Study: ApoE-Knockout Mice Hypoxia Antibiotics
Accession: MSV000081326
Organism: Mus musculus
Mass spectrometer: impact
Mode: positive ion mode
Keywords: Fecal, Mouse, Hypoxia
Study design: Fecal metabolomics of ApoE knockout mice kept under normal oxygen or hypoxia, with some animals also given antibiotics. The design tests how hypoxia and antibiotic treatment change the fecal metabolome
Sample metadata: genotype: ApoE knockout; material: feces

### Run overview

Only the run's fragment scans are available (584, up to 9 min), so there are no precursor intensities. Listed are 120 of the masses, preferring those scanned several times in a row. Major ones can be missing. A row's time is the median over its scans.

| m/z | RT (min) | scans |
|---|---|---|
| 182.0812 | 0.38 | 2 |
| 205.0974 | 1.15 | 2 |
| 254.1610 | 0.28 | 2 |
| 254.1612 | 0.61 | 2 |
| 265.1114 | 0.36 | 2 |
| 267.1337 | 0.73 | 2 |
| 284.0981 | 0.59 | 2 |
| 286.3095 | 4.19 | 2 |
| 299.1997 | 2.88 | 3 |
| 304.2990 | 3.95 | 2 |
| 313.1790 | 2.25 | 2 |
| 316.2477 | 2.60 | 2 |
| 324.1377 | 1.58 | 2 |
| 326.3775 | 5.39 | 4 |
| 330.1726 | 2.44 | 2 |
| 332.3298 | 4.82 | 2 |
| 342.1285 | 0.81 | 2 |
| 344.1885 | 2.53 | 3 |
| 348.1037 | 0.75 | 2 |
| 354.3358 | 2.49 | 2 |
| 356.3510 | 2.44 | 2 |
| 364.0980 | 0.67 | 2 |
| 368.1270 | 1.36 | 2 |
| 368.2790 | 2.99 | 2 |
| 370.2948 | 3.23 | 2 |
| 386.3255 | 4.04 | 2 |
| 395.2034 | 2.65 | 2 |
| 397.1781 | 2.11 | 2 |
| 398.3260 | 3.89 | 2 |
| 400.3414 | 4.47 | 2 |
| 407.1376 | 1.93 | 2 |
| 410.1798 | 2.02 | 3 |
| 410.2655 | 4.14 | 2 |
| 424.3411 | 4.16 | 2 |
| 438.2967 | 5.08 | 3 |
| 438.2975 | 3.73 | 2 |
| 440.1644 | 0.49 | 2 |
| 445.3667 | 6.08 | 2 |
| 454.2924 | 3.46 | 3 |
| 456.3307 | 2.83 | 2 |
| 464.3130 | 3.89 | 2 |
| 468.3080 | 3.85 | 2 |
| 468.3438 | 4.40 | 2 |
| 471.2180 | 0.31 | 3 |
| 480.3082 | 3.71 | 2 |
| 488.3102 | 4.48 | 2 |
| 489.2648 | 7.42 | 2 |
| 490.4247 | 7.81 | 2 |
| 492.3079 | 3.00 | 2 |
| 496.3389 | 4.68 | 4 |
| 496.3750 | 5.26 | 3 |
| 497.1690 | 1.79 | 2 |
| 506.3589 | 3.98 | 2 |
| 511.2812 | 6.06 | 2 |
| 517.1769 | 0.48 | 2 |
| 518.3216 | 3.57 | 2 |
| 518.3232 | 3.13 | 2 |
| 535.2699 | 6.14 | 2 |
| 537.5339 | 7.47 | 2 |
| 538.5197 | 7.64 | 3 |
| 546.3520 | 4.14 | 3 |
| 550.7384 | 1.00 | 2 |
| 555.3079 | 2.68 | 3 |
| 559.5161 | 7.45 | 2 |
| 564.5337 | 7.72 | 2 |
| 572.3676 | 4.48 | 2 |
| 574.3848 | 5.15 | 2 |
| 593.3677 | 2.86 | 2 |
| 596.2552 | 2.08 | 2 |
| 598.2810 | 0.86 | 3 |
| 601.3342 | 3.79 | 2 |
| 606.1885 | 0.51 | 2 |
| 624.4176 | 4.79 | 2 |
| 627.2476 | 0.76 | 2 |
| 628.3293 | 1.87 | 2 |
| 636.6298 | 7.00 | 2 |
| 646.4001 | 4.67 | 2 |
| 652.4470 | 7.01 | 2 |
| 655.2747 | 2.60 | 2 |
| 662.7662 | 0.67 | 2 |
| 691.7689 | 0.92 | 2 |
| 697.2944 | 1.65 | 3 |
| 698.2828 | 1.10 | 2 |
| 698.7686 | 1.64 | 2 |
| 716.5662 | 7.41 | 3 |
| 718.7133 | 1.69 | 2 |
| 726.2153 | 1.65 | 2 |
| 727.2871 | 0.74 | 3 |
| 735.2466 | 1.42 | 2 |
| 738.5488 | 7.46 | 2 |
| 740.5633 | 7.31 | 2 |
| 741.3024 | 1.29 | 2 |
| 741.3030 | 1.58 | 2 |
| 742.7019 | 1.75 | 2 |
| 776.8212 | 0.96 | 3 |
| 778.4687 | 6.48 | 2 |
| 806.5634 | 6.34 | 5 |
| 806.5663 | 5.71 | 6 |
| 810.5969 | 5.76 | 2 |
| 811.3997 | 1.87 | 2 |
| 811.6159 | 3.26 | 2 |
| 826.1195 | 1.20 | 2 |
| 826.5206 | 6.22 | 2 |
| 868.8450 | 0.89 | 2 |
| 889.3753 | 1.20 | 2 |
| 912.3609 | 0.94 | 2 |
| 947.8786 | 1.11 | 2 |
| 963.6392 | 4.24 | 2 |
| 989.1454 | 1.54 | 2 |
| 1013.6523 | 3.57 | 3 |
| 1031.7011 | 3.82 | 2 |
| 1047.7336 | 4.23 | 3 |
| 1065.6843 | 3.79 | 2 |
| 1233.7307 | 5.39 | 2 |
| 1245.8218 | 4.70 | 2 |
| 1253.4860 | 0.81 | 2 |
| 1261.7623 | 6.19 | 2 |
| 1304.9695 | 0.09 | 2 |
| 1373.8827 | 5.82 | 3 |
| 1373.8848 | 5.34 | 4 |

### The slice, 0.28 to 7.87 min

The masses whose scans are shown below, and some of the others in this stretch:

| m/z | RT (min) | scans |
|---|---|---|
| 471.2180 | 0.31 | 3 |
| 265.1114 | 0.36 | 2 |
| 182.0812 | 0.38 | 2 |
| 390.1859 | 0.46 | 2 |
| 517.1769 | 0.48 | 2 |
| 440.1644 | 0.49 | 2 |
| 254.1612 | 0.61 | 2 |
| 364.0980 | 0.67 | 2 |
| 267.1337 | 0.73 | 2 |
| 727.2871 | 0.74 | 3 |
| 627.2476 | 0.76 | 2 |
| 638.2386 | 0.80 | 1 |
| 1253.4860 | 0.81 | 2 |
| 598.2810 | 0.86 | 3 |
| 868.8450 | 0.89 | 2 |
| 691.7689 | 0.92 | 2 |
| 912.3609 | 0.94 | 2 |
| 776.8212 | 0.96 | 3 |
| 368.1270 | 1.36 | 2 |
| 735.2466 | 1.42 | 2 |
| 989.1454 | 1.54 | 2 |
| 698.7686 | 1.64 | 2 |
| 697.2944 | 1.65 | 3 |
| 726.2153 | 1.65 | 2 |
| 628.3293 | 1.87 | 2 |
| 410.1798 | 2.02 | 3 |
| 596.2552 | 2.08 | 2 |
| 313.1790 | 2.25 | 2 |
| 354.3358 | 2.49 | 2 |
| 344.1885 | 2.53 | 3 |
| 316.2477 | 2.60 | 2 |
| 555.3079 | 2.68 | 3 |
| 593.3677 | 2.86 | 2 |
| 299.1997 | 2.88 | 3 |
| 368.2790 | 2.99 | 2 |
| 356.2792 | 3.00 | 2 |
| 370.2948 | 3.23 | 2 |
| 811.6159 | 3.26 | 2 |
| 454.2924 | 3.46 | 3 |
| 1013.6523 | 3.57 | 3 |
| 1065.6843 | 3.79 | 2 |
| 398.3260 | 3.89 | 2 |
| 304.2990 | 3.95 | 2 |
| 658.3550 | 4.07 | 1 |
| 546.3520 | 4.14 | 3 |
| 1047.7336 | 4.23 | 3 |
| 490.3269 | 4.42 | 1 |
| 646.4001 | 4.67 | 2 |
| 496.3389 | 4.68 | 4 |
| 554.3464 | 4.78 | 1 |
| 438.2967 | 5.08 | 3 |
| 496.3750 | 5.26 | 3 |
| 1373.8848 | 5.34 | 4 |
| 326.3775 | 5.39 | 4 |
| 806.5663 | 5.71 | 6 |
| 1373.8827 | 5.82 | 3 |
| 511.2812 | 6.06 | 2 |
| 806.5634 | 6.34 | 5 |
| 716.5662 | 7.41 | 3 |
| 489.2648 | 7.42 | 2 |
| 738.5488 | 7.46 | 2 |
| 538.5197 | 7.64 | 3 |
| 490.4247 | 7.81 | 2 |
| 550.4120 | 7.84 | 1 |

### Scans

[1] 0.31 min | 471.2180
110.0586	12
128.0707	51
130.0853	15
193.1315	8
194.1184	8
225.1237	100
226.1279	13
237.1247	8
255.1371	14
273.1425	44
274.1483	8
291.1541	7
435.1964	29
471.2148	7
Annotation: Fragment formulas: 435.1964 C18H31N2O10+, 273.1425 C12H21N2O5+, 255.1371 C17H19O2+, 225.1237 C11H17N2O3+, 130.0853 C6H12NO2+, 128.0707 C6H10NO2+. Composition C18H35N2O12+; not identified further.

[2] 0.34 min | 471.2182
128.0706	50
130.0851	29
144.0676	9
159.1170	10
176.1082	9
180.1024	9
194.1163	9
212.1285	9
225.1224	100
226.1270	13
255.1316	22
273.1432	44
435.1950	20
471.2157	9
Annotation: Peaks explained: 273.1432 C12H21N2O5+, 225.1224 C11H17N2O3+, 130.0851 C6H12NO2+, 128.0706 C6H10NO2+. Composition C18H35N2O12+; not identified further.

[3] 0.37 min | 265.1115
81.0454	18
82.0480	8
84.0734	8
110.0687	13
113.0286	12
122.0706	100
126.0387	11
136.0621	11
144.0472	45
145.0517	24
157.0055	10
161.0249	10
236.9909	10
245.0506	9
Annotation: Peaks explained: 144.0472 C6H10NOS+, 122.0706 C6H8N3+, 81.0454 C4H5N2+. Composition C12H17N4OS+; not identified further. Likely class: Diazines.

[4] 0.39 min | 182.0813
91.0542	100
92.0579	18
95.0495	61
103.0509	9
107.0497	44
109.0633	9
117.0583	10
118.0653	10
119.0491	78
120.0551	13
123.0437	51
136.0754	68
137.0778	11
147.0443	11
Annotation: Fragments: 119.0491 C8H7O+, 91.0542 C7H7+. Formula C9H11NO3, ion [M+H]+. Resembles Tyrosine (NC(Cc1ccc(O)cc1)C(=O)O) but not peak for peak; possibly an isomer.

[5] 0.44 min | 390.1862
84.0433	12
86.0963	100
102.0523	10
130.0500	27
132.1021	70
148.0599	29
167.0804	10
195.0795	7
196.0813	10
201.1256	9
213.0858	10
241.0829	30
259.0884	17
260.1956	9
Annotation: Assigned product ions: 148.0599 C5H10NO4+, 132.1021 C6H14NO2+, 130.0500 C5H8NO3+, 86.0963 C5H12N+. C16H28N3O8+; most likely C16H27N3O8 as [M+H]+. No structure assigned. Likely class: Polypeptides.
Ranked candidates for C16H27N3O8 [M+H]+: Glu-Glu-Ile, CCC(C)C(NC(=O)C(CCC(=O)O)NC(=O)C(N)CCC(=O)O)C(=O)O 0.13; Glu-Glu-Leu, CC(C)CC(NC(=O)C(CCC(=O)O)NC(=O)C(N)CCC(=O)O)C(=O)O 0.09; something else 0.78

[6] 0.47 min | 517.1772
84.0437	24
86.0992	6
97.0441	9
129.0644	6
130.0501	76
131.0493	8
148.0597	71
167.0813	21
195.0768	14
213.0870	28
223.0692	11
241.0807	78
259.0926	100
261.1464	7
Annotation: Assigned ions: 259.0926 C10H15N2O6+, 241.0807 C10H13N2O5+, 148.0597 C5H10NO4+, 130.0501 C5H8NO3+. Composition C20H29N4O12+; not identified further. Likely class: Carboxylic acids and derivatives.

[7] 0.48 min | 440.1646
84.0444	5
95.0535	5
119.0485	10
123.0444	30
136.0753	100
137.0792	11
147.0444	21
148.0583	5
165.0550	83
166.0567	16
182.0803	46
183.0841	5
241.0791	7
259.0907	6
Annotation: Assigned product ions: 165.0550 C9H9O3+, 136.0753 C8H10NO+. C19H26N3O9+; most likely C19H25N3O9 as [M+H]+. No structure assigned.

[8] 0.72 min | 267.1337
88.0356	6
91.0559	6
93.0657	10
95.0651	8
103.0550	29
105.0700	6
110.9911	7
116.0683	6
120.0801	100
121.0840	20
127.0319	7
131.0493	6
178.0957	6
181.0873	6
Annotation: Assigned ions: 120.0801 C8H10N+, 93.0657 C2H9N2O2+. C13H19N2O4+; most likely C13H18N2O4 as [M+H]+. No structure assigned.

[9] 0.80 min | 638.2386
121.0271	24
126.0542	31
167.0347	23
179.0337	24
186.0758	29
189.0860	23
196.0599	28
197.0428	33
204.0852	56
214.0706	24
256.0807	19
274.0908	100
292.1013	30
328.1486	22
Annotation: Fragment formulas: 274.0908 C11H16NO7+, 204.0852 C8H14NO5+. Best ion formula, uncertain: C25H40N3O16+.

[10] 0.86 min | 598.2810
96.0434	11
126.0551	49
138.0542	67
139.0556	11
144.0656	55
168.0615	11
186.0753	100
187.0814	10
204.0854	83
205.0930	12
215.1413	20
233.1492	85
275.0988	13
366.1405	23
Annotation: Assigned product ions: 233.1492 C10H21N2O4+, 186.0753 C8H12NO4+. C24H44N3O14+; most likely C24H43N3O14 as [M+H]+. No structure assigned.
Ranked candidates for C24H43N3O14 [M+H]+: CCC(C)C(NC(=O)C(N)C(C)OC1OC(CO)C(O)C(OC2OC(CO)C(O)C(O)C2O)C1NC(C)=O)C(=O)O (in silico) 0.08; CC(=O)NC1C(OC(C)C(N)C(=O)NC(CC(C)C)C(=O)O)OC(CO)C(O)C1OC1OC(CO)C(O)C(O)C1O (in silico) 0.04; something else 0.88

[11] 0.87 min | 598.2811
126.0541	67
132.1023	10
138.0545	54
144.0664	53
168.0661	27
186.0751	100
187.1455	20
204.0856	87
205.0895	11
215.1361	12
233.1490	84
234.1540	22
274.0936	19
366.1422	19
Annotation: Fragment formulas: 204.0856 C8H14NO5+, 186.0751 C8H12NO4+. C24H44N3O14+; most likely C24H43N3O14 as [M+H]+. No structure assigned. Likely class: Organooxygen compounds.
Ranked candidates for C24H43N3O14 [M+H]+: CCC(C)C(NC(=O)C(N)C(C)OC1OC(CO)C(O)C(OC2OC(CO)C(O)C(O)C2O)C1NC(C)=O)C(=O)O (in silico) 0.08; CC(=O)NC1C(OC(C)C(N)C(=O)NC(CC(C)C)C(=O)O)OC(CO)C(O)C1OC1OC(CO)C(O)C(O)C1O (in silico) 0.04; something else 0.88

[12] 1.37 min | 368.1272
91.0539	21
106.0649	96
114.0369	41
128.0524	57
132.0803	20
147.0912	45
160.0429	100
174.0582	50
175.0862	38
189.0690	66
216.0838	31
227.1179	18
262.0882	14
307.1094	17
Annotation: Peaks explained: 174.0582 C7H12NO2S+, 160.0429 C6H10NO2S+, 128.0524 C6H10NS+, 106.0649 C7H8N+. C16H22N3O5S+; most likely C16H21N3O5S as [M+H]+. No structure assigned. Likely class: Carboxylic acids and derivatives.
Ranked candidates for C16H21N3O5S [M+H]+: CC1(C)SC(C(NC(=O)C(N)c2ccccc2)C(=O)O)NC1C(=O)O 0.48; something else 0.52

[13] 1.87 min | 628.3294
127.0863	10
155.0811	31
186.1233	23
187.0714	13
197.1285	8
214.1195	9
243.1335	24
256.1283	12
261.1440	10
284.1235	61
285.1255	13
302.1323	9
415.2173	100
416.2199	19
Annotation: Assigned ions: 415.2173 C18H31N4O7+, 256.1283 C11H18N3O4+, 197.1285 C10H17N2O2+, 186.1233 C8H16N3O2+, 155.0811 C7H11N2O2+, 127.0863 C6H11N2O+. C27H46N7O10+; most likely C27H45N7O10 as [M+H]+. No structure assigned.
Ranked candidates for C27H45N7O10 [M+H]+: CCC(C)C(NC(=O)C(CCC(=O)O)NC(=O)CNC(=O)C1CCCN1C(=O)C(NC(=O)C(N)CC(N)=O)C(C)C)C(=O)O (in silico) 0.08; CC(C)CC(NC(=O)C(CCC(=O)O)NC(=O)CNC(=O)C1CCCN1C(=O)C(NC(=O)C(N)CC(N)=O)C(C)C)C(=O)O (in silico) 0.03; something else 0.89

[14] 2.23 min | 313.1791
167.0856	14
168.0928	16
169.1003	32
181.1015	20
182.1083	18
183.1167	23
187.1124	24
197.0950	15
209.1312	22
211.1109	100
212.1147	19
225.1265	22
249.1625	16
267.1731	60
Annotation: Fragments: 267.1731 C19H23O+, 211.1109 C15H15O+, 169.1003 C13H13+. Level 3: related to the [M+H-H2O]+ ion of 9-hydroxy-1,4a-dimethyl-7-propan-2-yl-2,3,4,9,10,10a-hexahydrophenanthrene-1-carboxylic acid, CC(C)c1ccc2c(c1)C(O)CC1C(C)(C(=O)O)CCCC21C, with +O -H2 (+13.9793 Da). Ion formula C20H25O3+. Treat the relationship as a lead only.

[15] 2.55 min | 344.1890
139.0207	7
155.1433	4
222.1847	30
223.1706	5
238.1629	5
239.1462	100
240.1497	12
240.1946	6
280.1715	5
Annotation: Best ion formula, uncertain: C17H30NO4S+.

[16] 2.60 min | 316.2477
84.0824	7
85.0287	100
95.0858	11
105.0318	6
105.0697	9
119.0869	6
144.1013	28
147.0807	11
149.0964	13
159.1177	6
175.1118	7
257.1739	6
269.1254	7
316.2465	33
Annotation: Assigned ions: 149.0964 C10H13O+, 147.0807 C10H11O+, 144.1013 C7H14NO2+, 85.0287 C4H5O2+. CAR 10:0, C17H33NO4, [M+H]+; acylcarnitine by its class-specific fragments. Branching and the place of the chain on the backbone are not determined.

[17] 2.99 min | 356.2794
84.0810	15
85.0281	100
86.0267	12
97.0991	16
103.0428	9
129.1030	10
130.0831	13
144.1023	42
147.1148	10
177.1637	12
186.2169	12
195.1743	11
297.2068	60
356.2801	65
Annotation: Fragment formulas: 177.1637 C13H21+, 144.1023 C7H14NO2+, 85.0281 C4H5O2+, 84.0810 C5H10N+. Lipid: CAR 13:1 (C20H37NO4, [M+H]+). Double-bond position and branching are not determined.

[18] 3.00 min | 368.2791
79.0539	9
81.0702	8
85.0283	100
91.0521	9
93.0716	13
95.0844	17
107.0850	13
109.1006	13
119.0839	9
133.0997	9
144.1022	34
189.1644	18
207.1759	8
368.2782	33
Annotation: Assigned product ions: 144.1022 C7H14NO2+, 109.1006 C8H13+, 107.0850 C8H11+, 95.0844 C7H11+, 85.0283 C4H5O2+, 79.0539 C6H7+. acylcarnitine; CAR 14:2; C21H37NO4; [M+H]+.

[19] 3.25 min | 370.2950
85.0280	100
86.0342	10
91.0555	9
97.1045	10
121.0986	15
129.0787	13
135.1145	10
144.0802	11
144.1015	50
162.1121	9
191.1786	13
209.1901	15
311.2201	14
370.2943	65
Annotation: Fragments: 144.1015 C7H14NO2+, 85.0280 C4H5O2+. Lipid: CAR 14:1 (C21H39NO4, [M+H]+).

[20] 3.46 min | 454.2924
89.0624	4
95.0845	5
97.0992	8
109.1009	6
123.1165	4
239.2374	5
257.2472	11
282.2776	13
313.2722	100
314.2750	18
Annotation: lysophosphatidylethanolamine; LPE 16:0; C21H44NO7P; [M+H]+.

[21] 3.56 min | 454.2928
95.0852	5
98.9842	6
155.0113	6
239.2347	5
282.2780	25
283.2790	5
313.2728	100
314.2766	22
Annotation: Fragments: 313.2728 C19H37O3+, 282.2780 C18H36NO+. Fragments are those of a lysophosphatidylethanolamine. Mass fits LPE 16:0, C21H44NO7P, as [M+H]+.

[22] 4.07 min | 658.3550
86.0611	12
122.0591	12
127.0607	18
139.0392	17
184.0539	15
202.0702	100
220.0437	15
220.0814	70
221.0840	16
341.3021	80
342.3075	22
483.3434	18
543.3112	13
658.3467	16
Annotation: Fragments with one fitting formula: 139.0392 C7H7O3+. Formula: undetermined. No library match.

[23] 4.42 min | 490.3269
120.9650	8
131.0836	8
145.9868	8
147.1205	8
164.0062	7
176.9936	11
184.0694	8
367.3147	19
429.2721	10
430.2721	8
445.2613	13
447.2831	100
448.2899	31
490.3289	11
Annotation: Fragment formulas: 447.2831 C21H45NaO6P+, 429.2721 C21H43NaO5P+. Tentatively the lipid LPE O-18:0 (C23H50NO6P, [M+Na]+).

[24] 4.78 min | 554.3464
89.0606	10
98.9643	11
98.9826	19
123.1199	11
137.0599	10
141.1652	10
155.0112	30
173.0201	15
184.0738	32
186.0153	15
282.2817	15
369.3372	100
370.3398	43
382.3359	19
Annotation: Assigned ions: 369.3372 C23H45O3+, 186.0153 C3H9NO6P+, 184.0738 C5H15NO4P+, 173.0201 C3H10O6P+. Tentatively the lipid LPS 20:0 (C26H52NO9P, [M+H]+).

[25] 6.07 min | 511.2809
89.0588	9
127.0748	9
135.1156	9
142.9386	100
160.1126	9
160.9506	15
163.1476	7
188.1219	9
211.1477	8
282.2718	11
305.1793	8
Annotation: Fragments with one fitting formula: 163.1476 C12H19+, 89.0588 C4H9O2+. Formula: undetermined. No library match.

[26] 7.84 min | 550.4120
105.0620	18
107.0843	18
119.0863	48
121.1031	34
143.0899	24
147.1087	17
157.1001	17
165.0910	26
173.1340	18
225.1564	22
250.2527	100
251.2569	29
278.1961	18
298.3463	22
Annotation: Fragments with one fitting formula: 157.1001 C12H13+. Formula: undetermined. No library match.

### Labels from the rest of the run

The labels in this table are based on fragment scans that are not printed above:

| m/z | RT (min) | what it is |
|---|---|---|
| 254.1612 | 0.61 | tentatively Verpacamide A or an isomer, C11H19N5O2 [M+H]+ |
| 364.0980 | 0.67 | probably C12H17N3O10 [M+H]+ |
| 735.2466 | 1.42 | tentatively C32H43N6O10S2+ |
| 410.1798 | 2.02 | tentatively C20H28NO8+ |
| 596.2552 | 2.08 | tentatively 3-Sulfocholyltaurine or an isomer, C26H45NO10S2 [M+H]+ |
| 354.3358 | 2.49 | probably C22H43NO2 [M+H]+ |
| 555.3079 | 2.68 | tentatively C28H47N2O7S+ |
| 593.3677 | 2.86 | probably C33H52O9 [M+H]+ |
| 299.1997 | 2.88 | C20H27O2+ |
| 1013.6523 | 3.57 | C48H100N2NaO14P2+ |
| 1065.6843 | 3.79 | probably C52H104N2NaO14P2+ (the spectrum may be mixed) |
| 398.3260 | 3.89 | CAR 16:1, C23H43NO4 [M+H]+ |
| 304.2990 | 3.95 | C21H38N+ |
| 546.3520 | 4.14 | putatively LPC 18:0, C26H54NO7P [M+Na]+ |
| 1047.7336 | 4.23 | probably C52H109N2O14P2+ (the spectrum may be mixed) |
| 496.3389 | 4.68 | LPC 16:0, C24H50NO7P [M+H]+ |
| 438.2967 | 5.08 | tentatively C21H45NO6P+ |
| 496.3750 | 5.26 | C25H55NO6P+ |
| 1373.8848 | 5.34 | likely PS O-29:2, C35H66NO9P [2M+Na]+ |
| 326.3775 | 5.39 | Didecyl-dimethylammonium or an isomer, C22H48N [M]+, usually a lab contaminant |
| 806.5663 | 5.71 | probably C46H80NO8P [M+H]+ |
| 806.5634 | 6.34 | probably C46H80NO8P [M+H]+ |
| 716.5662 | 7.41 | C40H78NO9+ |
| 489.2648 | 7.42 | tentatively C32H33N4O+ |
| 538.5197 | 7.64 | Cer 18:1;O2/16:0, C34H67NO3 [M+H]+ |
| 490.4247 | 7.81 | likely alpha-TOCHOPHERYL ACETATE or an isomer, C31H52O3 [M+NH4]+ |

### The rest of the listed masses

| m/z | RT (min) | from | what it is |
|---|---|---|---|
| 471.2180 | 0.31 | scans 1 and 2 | C18H35N2O12+ |
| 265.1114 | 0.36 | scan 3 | C12H17N4OS+ |
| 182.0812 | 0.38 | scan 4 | tentatively Tyrosine or an isomer, C9H11NO3 [M+H]+ |
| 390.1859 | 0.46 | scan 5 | probably C16H27N3O8 [M+H]+ |
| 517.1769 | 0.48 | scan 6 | C20H29N4O12+ |
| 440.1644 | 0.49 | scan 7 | probably C19H25N3O9 [M+H]+ |
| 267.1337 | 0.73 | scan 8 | probably C13H18N2O4 [M+H]+ |
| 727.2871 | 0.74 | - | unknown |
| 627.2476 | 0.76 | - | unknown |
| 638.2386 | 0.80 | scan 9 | tentatively C25H40N3O16+ |
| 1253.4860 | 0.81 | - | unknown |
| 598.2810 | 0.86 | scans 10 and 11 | probably C24H43N3O14 [M+H]+ |
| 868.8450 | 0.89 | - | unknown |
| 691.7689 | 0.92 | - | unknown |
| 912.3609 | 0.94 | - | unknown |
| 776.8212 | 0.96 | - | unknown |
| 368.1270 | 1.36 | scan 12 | probably C16H21N3O5S [M+H]+ |
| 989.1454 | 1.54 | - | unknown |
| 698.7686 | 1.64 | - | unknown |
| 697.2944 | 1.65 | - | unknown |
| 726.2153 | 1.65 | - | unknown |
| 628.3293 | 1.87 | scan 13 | probably C27H45N7O10 [M+H]+ |
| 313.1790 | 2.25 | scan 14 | C20H25O3+ |
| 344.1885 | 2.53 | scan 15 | tentatively C17H30NO4S+ |
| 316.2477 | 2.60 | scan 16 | CAR 10:0, C17H33NO4 [M+H]+ |
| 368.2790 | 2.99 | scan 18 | CAR 14:2, C21H37NO4 [M+H]+ |
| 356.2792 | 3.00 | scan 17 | CAR 13:1, C20H37NO4 [M+H]+ |
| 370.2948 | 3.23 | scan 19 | CAR 14:1, C21H39NO4 [M+H]+ |
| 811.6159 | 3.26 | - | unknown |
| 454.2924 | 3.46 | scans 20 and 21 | LPE 16:0, C21H44NO7P [M+H]+ |
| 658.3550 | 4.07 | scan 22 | unknown |
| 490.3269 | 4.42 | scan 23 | tentatively LPE O-18:0, C23H50NO6P [M+Na]+ |
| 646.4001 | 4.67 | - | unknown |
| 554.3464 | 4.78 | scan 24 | tentatively LPS 20:0, C26H52NO9P [M+H]+ |
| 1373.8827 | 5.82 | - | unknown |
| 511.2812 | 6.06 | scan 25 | unknown |
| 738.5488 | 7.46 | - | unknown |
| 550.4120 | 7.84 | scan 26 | unknown |